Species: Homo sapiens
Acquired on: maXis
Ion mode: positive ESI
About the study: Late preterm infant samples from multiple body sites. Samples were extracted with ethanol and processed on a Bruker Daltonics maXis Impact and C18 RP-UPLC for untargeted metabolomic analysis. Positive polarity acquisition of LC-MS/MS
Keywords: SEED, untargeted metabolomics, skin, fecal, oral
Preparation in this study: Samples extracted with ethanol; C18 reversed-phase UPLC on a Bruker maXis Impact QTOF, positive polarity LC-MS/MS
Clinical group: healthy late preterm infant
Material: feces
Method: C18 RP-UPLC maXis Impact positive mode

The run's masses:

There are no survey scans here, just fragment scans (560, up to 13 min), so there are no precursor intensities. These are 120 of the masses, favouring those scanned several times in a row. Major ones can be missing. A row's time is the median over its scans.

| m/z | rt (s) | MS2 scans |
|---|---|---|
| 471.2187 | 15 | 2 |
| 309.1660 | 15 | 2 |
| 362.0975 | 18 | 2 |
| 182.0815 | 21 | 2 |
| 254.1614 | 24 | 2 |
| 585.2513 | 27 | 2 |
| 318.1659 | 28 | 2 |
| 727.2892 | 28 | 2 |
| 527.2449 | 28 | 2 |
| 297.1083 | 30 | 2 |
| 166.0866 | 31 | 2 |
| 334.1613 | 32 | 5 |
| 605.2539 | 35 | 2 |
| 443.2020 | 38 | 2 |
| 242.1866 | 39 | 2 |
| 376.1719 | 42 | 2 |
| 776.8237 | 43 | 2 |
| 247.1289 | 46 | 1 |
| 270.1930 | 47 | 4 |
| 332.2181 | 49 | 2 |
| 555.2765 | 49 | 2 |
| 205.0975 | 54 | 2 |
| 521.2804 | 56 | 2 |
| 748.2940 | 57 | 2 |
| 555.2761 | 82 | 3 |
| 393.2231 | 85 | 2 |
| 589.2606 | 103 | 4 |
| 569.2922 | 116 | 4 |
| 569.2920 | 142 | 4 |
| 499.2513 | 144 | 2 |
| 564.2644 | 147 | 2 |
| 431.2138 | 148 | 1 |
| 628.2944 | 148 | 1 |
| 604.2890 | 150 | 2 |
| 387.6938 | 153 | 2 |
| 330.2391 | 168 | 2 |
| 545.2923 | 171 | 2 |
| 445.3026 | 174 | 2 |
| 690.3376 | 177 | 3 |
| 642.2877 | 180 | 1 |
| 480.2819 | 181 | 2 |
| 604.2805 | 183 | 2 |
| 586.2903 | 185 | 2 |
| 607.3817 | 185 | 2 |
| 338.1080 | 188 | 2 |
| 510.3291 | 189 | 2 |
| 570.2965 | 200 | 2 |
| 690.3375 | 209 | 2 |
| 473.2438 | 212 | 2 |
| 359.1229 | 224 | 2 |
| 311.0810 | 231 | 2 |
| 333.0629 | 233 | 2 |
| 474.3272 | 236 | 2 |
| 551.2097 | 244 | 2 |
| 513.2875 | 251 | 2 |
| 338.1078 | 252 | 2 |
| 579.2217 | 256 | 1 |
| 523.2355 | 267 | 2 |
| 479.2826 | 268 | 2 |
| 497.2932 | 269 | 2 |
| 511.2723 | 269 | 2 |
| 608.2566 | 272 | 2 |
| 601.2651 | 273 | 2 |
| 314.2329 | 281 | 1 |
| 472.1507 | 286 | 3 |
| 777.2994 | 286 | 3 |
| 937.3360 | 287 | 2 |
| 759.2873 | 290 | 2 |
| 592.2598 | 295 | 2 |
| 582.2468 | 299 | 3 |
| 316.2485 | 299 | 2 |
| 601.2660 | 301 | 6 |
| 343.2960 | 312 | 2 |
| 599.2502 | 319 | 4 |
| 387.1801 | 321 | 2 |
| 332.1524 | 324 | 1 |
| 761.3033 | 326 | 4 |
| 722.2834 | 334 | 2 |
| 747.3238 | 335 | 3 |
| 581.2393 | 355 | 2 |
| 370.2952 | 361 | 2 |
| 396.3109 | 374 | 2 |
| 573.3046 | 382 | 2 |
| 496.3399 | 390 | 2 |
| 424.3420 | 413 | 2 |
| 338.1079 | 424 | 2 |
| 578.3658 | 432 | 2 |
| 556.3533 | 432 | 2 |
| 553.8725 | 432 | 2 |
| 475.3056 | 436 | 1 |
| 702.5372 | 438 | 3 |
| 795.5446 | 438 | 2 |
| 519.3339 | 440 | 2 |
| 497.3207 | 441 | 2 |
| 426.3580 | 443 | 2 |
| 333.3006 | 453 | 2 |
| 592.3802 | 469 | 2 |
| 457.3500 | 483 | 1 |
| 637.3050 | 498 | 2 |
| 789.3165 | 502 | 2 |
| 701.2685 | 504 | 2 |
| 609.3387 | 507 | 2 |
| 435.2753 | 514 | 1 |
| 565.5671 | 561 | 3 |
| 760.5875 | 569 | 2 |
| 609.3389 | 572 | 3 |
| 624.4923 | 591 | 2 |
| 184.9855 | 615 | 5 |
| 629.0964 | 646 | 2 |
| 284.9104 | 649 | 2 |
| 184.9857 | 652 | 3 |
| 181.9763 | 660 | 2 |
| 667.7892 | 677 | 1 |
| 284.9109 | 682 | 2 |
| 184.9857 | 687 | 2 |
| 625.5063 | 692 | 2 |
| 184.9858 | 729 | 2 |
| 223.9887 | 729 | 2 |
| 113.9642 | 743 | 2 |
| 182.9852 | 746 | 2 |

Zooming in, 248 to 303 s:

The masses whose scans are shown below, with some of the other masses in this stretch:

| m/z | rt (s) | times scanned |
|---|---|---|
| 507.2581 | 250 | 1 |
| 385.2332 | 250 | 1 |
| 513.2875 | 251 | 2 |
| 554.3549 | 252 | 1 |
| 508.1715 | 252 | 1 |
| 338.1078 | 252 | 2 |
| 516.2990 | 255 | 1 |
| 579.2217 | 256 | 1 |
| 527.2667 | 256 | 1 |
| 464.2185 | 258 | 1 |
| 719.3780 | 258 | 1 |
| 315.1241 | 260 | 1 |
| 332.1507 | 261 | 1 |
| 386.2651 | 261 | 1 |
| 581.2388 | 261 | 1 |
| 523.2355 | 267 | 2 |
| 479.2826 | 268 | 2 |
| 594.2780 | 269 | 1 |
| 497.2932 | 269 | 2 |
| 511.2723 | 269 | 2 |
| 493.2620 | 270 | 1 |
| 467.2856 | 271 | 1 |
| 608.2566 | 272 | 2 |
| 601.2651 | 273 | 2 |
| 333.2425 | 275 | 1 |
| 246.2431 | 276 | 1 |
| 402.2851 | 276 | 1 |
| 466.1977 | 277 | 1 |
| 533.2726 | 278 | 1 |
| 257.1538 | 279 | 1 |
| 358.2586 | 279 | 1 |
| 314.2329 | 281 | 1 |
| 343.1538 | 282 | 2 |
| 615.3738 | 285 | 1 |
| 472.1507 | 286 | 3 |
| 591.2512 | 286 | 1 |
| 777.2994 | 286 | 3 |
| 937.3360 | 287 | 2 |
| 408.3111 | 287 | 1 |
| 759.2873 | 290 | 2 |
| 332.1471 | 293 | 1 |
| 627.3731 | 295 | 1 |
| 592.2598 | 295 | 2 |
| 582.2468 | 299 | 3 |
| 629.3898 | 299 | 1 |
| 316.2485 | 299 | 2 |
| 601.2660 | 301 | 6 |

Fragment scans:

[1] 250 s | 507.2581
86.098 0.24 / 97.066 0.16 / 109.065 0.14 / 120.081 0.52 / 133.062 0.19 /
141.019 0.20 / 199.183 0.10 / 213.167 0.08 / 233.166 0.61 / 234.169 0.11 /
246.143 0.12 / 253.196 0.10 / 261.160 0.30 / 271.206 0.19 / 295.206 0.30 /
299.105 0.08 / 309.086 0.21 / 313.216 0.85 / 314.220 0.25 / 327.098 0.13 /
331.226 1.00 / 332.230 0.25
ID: Neutral losses: C6H8O6 to 331.226. Fragments with one fitting formula: 86.098 C5H12N+. Commonly read as 86.098 (leucine or isoleucine immonium), though other structures fit. Formula: undetermined. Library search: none.

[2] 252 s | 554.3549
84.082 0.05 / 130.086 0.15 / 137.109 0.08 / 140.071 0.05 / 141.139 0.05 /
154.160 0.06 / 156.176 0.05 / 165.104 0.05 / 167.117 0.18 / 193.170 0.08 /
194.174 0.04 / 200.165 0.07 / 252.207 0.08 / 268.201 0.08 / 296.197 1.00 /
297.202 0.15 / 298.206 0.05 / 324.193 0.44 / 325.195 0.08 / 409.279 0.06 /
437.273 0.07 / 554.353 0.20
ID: Fragments with one fitting formula: 154.160 C10H20N+, 137.109 C8H13N2+, 84.082 C5H10N+. Ranked ion formulas (unconfirmed): C27H48N5O7+, score 0.18. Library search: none.

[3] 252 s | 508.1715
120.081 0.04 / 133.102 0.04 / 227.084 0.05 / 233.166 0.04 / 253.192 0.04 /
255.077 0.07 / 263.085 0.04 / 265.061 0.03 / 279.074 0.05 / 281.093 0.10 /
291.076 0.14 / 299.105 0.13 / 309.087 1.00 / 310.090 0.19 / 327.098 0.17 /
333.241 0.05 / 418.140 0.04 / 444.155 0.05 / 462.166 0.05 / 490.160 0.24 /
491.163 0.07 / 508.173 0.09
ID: Likely formula C26H25N3O8 ([M+H]+, ion C26H26N3O8+). A better scan would help confirm this. Estimated probability 0.90.
Annotated peaks:
- 255.077 = C14H11N2O3+
- 281.093 = C16H13N2O3+
- 291.076 = C17H11N2O3+
- 309.087 = C17H13N2O4+
- 327.098 = C17H15N2O5+
- 444.155 = C25H22N3O5+ (loss of CH2O2 + H2O)
- 462.166 = C25H24N3O6+ (loss of CH2O2)
- 490.160 = C26H24N3O7+ (loss of H2O)
- 508.173 = C26H26N3O8+ precursor

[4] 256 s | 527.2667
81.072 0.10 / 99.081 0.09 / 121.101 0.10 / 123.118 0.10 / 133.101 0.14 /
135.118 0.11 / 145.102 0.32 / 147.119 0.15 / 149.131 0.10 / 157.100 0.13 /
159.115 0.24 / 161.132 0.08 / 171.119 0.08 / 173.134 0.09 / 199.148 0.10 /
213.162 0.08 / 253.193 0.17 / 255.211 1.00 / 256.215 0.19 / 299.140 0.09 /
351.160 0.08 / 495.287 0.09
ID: Ranked ion formulas (unconfirmed): C32H41NaO3P+, score 0.10. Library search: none.

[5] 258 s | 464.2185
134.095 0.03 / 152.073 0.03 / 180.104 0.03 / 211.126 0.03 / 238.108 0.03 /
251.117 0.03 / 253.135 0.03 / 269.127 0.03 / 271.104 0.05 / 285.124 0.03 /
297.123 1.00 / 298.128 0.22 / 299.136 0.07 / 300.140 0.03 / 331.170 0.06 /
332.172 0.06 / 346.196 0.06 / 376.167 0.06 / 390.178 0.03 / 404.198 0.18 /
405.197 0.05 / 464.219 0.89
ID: Likely formula C26H29N3O5 ([M+H]+, ion C26H30N3O5+). Estimated probability 0.82.
Annotated peaks:
- 297.123 = C17H17N2O3+
- 346.196 = C22H24N3O+
- 376.167 = C22H22N3O3+ (loss of C4H8O2)
- 404.198 = C24H26N3O3+ (loss of C2H4O2)
- 464.219 = C26H30N3O5+ precursor

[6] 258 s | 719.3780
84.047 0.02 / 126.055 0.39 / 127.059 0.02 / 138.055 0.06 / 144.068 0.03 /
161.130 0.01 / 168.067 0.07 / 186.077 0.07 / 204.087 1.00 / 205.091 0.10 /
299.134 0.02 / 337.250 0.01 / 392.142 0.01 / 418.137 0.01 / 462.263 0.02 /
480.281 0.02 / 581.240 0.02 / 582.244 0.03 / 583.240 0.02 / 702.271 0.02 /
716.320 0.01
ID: Ion formula probably C34H59N2O12S+. Estimated probability 0.50.
Annotated peaks:
- 126.055 = C6H8NO2+
- 138.055 = C7H8NO2+
- 168.067 = C8H10NO3+
- 186.077 = C8H12NO4+

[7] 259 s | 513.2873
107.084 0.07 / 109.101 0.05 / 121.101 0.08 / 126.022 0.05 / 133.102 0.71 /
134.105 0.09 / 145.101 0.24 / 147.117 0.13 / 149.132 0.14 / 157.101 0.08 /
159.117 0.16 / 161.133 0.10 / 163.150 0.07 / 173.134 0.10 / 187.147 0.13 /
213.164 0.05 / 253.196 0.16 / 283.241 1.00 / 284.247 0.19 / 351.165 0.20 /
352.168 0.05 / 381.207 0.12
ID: Fragments with one fitting formula: 163.150 C12H19+. Ranked ion formulas (unconfirmed): C31H37N4O3+, score 0.12. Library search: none.

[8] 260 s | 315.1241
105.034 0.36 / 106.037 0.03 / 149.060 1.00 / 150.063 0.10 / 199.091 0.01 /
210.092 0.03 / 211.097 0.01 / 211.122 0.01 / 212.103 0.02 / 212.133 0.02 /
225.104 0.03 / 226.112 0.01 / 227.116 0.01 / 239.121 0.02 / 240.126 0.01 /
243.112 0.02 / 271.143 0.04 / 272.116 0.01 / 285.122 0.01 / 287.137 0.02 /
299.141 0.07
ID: Likely Diethylene glycol dibenzoate, O=C(OCCOCCOC(=O)c1ccccc1)c1ccccc1 or a close isomer (C18H18O5, [M+H]+). Estimated probability 0.88.
Annotated peaks:
- 105.034 = C7H5O+
- 149.060 = C9H9O2+
Chance of each structure for C18H18O5 [M+H]+:
- Diethylene glycol dibenzoate, O=C(OCCOCCOC(=O)c1ccccc1)c1ccccc1, p=48%
- none of these, p=52%

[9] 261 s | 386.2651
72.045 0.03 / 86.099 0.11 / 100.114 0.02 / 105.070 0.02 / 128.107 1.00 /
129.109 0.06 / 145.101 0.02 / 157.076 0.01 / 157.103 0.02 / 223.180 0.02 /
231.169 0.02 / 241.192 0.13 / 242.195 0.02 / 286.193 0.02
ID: Likely formula C19H35N3O5 ([M+H]+, ion C19H36N3O5+). Estimated probability 0.75.
Annotated peaks:
- 128.107 = C7H14NO+
- 241.192 = C13H25N2O2+

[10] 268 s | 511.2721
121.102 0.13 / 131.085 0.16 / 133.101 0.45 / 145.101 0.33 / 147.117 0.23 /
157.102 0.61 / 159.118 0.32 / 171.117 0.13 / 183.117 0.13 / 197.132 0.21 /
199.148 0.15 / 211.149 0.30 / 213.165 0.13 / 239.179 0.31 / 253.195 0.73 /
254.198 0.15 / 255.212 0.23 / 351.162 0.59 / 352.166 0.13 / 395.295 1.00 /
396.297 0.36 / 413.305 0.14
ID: Likely formula C27H42O7S ([M+H]+, ion C27H43O7S+). Estimated probability 0.75. Class: Steroids and steroid derivatives.
Annotated peaks:
- 121.102 = C9H13+
- 131.085 = C10H11+
- 133.101 = C10H13+
- 145.101 = C11H13+
- 147.117 = C11H15+
- 157.102 = C12H13+
- 159.118 = C12H15+
- 171.117 = C13H15+
- 183.117 = C14H15+
- 197.132 = C15H17+
- 199.148 = C15H19+
- 211.149 = C16H19+
- 213.165 = C16H21+
- 239.179 = C18H23+
- 253.195 = C19H25+
- 255.212 = C19H27+
- 351.162 = C19H27O4S+
- 395.295 = C24H43O2S+
- 413.305 = C27H41O3+ (loss of H2O4S)

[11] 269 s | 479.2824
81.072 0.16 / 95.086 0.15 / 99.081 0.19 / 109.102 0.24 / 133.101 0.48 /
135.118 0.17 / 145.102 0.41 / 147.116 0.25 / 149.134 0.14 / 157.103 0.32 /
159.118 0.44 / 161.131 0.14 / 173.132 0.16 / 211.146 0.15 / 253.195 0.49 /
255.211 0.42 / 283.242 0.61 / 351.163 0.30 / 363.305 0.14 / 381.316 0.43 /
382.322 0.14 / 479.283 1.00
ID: Ion formula probably C27H43O5S+. Another ion of the same compound would help confirm this. Estimated probability 0.86.
Annotated peaks:
- 81.072 = C6H9+
- 95.086 = C7H11+
- 99.081 = C6H11O+
- 109.102 = C8H13+
- 133.101 = C10H13+
- 135.118 = C10H15+
- 145.102 = C11H13+
- 147.116 = C11H15+
- 149.134 = C11H17+
- 157.103 = C12H13+
- 159.118 = C12H15+
- 161.131 = C12H17+
- 173.132 = C13H17+
- 253.195 = C19H25+
- 255.211 = C19H27+
- 283.242 = C21H31+
- 351.163 = C19H27O4S+
- 363.305 = C24H43S+
- 381.316 = C27H41O+ (loss of H2O4S)
- 479.283 = C27H43O5S+ precursor

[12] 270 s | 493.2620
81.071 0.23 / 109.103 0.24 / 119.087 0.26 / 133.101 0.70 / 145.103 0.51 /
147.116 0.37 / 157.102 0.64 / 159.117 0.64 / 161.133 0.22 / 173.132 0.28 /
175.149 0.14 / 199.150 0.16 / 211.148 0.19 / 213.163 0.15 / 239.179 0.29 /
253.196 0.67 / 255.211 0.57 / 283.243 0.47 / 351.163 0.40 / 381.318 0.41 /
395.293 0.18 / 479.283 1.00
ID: Elutes with scan 10, and the two masses fit one molecule, C27H42O7S, as [M+H]+ there and [M+H-H2O]+ here. The ion is then C27H41O6S+.
Annotated peaks:
- 81.071 = C6H9+
- 109.103 = C8H13+
- 119.087 = C9H11+
- 133.101 = C10H13+
- 145.103 = C11H13+
- 147.116 = C11H15+
- 157.102 = C12H13+
- 159.117 = C12H15+
- 161.133 = C12H17+
- 173.132 = C13H17+
- 175.149 = C13H19+
- 211.148 = C16H19+
- 213.163 = C16H21+
- 239.179 = C18H23+
- 253.196 = C19H25+
- 255.211 = C19H27+
- 283.243 = C21H31+
- 351.163 = C19H27O4S+
- 395.293 = C27H39O2+ (loss of H2O4S)

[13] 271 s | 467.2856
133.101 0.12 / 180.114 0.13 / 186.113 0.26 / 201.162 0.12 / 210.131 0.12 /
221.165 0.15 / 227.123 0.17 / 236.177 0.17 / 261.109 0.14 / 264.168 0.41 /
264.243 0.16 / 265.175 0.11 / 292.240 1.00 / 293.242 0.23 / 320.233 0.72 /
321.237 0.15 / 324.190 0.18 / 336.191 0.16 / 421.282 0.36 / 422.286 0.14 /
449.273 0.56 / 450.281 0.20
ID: Ion formula probably C23H39N4O6+. Estimated probability 0.56.
Annotated peaks:
- 133.101 = C10H13+
- 180.114 = C9H14N3O+
- 186.113 = C9H16NO3+
- 221.165 = C13H21N2O+
- 227.123 = C7H19N2O6+
- 236.177 = C13H22N3O+
- 261.109 = C10H17N2O6+
- 264.243 = C16H30N3+
- 265.175 = C11H25N2O5+
- 292.240 = C17H30N3O+
- 320.233 = C18H30N3O2+
- 324.190 = C16H26N3O4+
- 336.191 = C17H26N3O4+
- 421.282 = C22H37N4O4+ (loss of CH2O2)
- 449.273 = C23H37N4O5+ (loss of H2O)

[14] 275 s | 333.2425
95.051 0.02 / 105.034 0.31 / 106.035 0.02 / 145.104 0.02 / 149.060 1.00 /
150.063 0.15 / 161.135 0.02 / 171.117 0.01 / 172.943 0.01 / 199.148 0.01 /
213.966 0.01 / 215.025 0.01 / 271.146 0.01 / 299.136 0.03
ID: Ion formula probably C21H33O3+. Estimated probability 0.74.
Annotated peaks:
- 105.034 = C7H5O+
- 149.060 = C9H9O2+

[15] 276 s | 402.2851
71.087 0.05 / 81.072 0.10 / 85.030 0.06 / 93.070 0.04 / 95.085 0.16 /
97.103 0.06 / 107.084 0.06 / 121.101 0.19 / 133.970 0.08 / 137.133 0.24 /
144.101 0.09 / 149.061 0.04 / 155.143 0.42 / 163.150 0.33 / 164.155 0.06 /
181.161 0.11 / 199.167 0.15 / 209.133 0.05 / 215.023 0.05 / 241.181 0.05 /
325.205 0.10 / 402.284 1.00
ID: Likely formula C21H39NO6 ([M+H]+, ion C21H40NO6+). Estimated probability 0.88.
Annotated peaks:
- 71.087 = C5H11+
- 81.072 = C6H9+
- 85.030 = C4H5O2+
- 93.070 = C7H9+
- 95.085 = C7H11+
- 97.103 = C7H13+
- 107.084 = C8H11+
- 121.101 = C9H13+
- 137.133 = C10H17+
- 144.101 = C7H14NO2+
- 149.061 = C9H9O2+
- 155.143 = C10H19O+
- 163.150 = C12H19+
- 181.161 = C12H21O+
- 199.167 = C12H23O2+
- 209.133 = C16H17+
- 241.181 = C14H25O3+
- 325.205 = C18H29O5+
- 402.284 = C21H40NO6+ precursor

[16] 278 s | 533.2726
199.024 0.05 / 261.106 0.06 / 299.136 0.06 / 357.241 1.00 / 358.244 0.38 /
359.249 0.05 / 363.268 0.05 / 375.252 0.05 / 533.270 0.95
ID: Likely formula C27H42O9 ([M+Na]+, ion C27H42NaO9+). Estimated probability 0.88.
Annotated peaks:
- 299.136 = C11H23O9+
- 357.241 = C21H34NaO3+
- 533.270 = C27H42NaO9+ precursor
Chance of each structure for C27H42O9 [M+Na]+:
- 17alpha-hydroxypregnanolone glucuronide, CC(=O)C1(O)CCC2C3CCC4CC(OC5OC(C(=O)O)C(O)C(O)C5O)CCC4(C)C3CCC21C, p=8%
- CC12CCC(O)CC1CCC1C2CCC2(C)C(C(=O)COC3OC(C(=O)O)C(O)C(O)C3O)CCC12, p=6%
- none of these, p=86%

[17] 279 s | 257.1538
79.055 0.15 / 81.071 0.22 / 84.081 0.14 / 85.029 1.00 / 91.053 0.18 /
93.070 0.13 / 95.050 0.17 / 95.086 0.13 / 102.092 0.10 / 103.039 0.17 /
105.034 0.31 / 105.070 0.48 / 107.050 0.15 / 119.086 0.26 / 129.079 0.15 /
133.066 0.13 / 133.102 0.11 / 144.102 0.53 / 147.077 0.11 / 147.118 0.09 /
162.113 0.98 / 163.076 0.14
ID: Fragments with one fitting formula: 95.086 C7H11+, 84.081 C5H10N+, 81.071 C6H9+. Formula: undetermined. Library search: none.

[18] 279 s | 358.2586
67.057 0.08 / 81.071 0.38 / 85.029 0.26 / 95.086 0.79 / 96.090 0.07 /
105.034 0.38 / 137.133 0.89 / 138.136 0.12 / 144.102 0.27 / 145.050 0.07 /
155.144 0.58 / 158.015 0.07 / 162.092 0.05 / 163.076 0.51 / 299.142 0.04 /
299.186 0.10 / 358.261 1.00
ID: Likely formula C19H35NO5 ([M+H]+, ion C19H36NO5+). Estimated probability 0.78.
Annotated peaks:
- 81.071 = C6H9+
- 85.029 = C4H5O2+
- 95.086 = C7H11+
- 105.034 = C7H5O+
- 137.133 = C10H17+
- 144.102 = C7H14NO2+
- 145.050 = C6H9O4+
- 155.144 = C10H19O+
- 162.092 = C10H12NO+
- 163.076 = C10H11O2+
- 299.186 = C16H27O5+ (loss of C3H9N)
- 358.261 = C19H36NO5+ precursor

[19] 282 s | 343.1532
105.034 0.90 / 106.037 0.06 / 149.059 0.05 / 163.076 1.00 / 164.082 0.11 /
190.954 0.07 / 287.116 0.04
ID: Tentatively Di(propylene glycol) dibenzoate, CC(COCC(C)OC(=O)c1ccccc1)OC(=O)c1ccccc1 (C20H22O5, [M+H]+). Estimated probability 0.61. Class: Benzene and substituted derivatives.
Annotated peaks:
- 105.034 = C7H5O+
- 149.059 = C9H9O2+
- 163.076 = C10H11O2+
Chance of each structure for C20H22O5 [M+H]+:
- Di(propylene glycol) dibenzoate, CC(COCC(C)OC(=O)c1ccccc1)OC(=O)c1ccccc1, p=61%
- 2-(2-benzoyloxypropoxy)propyl benzoate, CC(COC(=O)c1ccccc1)OCC(C)OC(=O)c1ccccc1, p=11%
- 3-(3-benzoyloxypropoxy)propyl benzoate, O=C(OCCCOCCCOC(=O)c1ccccc1)c1ccccc1, p=10%
- 2-(1-benzoyloxypropan-2-yloxy)propyl benzoate, CC(COC(=O)c1ccccc1)OC(C)COC(=O)c1ccccc1, p=9%
- none of these, p=9%

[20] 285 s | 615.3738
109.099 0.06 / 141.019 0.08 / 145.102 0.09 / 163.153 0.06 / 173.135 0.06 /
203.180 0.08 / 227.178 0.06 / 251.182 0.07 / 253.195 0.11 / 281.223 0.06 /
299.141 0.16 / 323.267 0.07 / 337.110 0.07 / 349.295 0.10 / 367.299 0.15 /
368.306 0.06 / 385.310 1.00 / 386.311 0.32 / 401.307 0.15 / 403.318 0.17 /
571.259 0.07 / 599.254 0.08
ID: Likely formula C32H54O11 ([M+H]+, ion C32H55O11+). Estimated probability 0.82.
Annotated peaks:
- 141.019 = C6H5O4+
- 145.102 = C11H13+
- 173.135 = C13H17+
- 203.180 = C15H23+
- 227.178 = C17H23+
- 251.182 = C19H23+
- 253.195 = C19H25+
- 299.141 = C22H19O+
- 349.295 = C19H41O5+
- 385.310 = C26H41O2+
- 401.307 = C26H41O3+
- 403.318 = C26H43O3+

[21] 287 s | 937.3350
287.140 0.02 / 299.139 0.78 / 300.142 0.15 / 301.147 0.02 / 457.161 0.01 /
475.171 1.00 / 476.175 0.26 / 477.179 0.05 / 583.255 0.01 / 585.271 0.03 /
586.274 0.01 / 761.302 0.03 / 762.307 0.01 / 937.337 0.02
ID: Tentatively Bilirubin diglucuronide, C=CC1=C(C)C(=Cc2[nH]c(Cc3[nH]c(C=C4NC(=O)C(C)=C4C=C)c(C)c3CCC(=O)OC3OC(C(=O)O)C(O)C(O)C3O)c(CCC(=O)OC3OC(C(=O)O)C(O)C(O)C3O)c2C)NC1=O or a related isomer (C45H52N4O18, [M+H]+). Estimated probability 0.52.
Chance of each structure for C45H52N4O18 [M+H]+:
- Bilirubin diglucuronide, C=CC1=C(C)C(=Cc2[nH]c(Cc3[nH]c(C=C4NC(=O)C(C)=C4C=C)c(C)c3CCC(=O)OC3OC(C(=O)O)C(O)C(O)C3O)c(CCC(=O)OC3OC(C(=O)O)C(O)C(O)C3O)c2C)NC1=O, p=30%
- C=CC1=C(C)C(OC(=O)C2OC(O)C(O)C(O)C2O)=NC1=Cc1[nH]c(Cc2[nH]c(C=C3N=C(OC(=O)C4OC(O)C(O)C(O)C4O)C(C=C)=C3C)c(C)c2CCC(=O)O)c(CCC(=O)O)c1C, p=4%
- none of these, p=66%

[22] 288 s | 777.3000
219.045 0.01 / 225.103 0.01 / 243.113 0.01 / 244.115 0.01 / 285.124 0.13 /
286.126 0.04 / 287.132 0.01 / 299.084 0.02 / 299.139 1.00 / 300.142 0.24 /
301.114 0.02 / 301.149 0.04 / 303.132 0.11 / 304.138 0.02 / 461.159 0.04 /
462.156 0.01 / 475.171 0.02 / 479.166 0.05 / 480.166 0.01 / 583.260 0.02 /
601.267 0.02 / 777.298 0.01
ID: Likely formula C39H44N4O13 ([M+H]+, ion C39H45N4O13+). Estimated probability 0.76. Class: Tetrapyrroles and derivatives.
Annotated peaks:
- 285.124 = C16H17N2O3+
- 777.298 = C39H45N4O13+ precursor

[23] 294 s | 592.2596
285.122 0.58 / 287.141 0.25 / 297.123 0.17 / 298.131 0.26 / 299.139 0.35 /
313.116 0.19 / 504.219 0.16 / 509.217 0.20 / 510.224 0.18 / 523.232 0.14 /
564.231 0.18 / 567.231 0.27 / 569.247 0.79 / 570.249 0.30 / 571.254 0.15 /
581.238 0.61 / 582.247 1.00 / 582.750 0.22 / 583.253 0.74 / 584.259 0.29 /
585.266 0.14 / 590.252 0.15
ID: Neutral losses: C2H4 to 564.231. Formula: undetermined. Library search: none.

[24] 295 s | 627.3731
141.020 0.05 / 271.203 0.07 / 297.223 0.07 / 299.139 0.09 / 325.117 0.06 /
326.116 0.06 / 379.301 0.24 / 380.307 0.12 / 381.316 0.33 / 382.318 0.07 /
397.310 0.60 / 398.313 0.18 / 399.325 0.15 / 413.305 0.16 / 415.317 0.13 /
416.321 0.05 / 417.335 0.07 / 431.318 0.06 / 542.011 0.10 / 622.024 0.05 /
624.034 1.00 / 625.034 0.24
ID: Ion formula probably C33H55O11+. Much of the strong signal is not assigned to this ion.

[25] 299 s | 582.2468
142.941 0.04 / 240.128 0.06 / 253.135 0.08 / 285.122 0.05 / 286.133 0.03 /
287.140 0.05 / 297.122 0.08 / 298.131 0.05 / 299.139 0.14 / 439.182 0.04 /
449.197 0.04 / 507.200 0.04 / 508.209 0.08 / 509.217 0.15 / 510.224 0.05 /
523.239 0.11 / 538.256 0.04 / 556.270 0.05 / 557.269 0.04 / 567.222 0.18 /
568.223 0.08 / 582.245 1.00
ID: Neutral losses: CO2 to 538.256. Formula: undetermined. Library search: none.

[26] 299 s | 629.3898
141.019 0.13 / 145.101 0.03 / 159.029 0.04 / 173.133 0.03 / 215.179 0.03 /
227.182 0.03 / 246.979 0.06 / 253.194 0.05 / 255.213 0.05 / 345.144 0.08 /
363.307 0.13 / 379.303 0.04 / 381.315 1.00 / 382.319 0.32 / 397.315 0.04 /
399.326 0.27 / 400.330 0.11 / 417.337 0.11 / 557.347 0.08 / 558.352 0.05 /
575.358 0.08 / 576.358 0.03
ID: Likely formula C33H56O11 ([M+H]+, ion C33H57O11+). Much of the strong signal is not assigned to this ion.

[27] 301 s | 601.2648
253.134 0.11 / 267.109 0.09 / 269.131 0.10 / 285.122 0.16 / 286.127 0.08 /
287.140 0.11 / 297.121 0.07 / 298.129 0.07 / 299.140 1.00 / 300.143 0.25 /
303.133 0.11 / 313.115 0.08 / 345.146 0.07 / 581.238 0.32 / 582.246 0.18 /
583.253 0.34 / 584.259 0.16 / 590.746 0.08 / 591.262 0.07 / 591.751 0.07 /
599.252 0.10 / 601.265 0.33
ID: Likely formula C33H36N4O7 ([M+H]+, ion C33H37N4O7+). Estimated probability 0.82.
Annotated peaks:
- 253.134 = C16H17N2O+
- 267.109 = C11H15N4O4+
- 287.140 = C16H19N2O3+
- 298.129 = C14H20NO6+
- 299.140 = C17H19N2O3+
- 313.115 = C12H17N4O6+
- 583.253 = C33H35N4O6+ (loss of H2O)
- 601.265 = C33H37N4O7+ precursor

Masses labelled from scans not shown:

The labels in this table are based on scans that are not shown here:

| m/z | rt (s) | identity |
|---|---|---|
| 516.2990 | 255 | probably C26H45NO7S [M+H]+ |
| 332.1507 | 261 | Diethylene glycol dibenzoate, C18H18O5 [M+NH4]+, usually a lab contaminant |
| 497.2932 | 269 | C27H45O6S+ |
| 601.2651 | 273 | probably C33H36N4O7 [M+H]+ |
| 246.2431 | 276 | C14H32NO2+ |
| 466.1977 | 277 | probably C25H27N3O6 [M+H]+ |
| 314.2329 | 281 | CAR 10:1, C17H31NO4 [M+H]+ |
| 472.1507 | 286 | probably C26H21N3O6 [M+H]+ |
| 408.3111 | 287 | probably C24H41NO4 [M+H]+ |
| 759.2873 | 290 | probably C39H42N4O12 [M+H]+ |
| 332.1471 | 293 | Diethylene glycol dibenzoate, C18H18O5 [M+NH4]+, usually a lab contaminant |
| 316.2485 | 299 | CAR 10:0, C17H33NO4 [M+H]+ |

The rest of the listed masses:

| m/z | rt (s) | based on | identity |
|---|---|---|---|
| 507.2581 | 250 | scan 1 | no label |
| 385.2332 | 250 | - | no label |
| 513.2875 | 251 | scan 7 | no label |
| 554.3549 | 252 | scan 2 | no label |
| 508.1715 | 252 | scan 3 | probably C26H25N3O8 [M+H]+ |
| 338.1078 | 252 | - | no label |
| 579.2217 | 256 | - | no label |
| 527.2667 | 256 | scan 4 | no label |
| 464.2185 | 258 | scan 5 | probably C26H29N3O5 [M+H]+ |
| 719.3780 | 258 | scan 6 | tentatively C34H59N2O12S+ |
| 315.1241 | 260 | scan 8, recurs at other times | likely Diethylene glycol dibenzoate or an isomer, C18H18O5 [M+H]+, usually a lab contaminant (perhaps background, or a peak's tail) |
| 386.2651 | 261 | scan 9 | probably C19H35N3O5 [M+H]+ |
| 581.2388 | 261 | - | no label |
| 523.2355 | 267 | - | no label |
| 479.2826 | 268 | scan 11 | tentatively C27H43O5S+ |
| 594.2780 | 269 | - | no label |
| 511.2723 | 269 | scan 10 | probably C27H42O7S [M+H]+ |
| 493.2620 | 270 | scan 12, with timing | probably [M+H-H2O]+ of the molecule that gives 511.2723 (C27H42O7S) |
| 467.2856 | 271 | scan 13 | tentatively C23H39N4O6+ |
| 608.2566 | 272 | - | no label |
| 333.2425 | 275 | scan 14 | tentatively C21H33O3+ |
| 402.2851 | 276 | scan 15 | probably C21H39NO6 [M+H]+ |
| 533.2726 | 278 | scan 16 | probably C27H42O9 [M+Na]+ |
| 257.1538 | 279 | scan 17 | no label |
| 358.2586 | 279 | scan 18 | probably C19H35NO5 [M+H]+ |
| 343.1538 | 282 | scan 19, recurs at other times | tentatively Di(propylene glycol) dibenzoate, C20H22O5 [M+H]+, usually a lab contaminant (perhaps background, or a peak's tail) |
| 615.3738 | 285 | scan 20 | probably C32H54O11 [M+H]+ |
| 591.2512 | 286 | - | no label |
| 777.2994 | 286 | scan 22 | probably C39H44N4O13 [M+H]+ |
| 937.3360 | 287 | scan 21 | tentatively Bilirubin diglucuronide or an isomer, C45H52N4O18 [M+H]+ |
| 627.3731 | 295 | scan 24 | tentatively C33H55O11+ (the spectrum may be mixed) |
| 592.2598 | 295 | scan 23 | no label |
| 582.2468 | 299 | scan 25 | no label |
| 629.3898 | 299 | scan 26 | probably C33H56O11 [M+H]+ (the spectrum may be mixed) |
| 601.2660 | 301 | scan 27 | probably C33H36N4O7 [M+H]+ |

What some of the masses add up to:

- At 269 s, 2 masses probably come from one molecule, C27H42O7S: 511.2723 [M+H]+ and 493.2620 [M+H-H2O]+.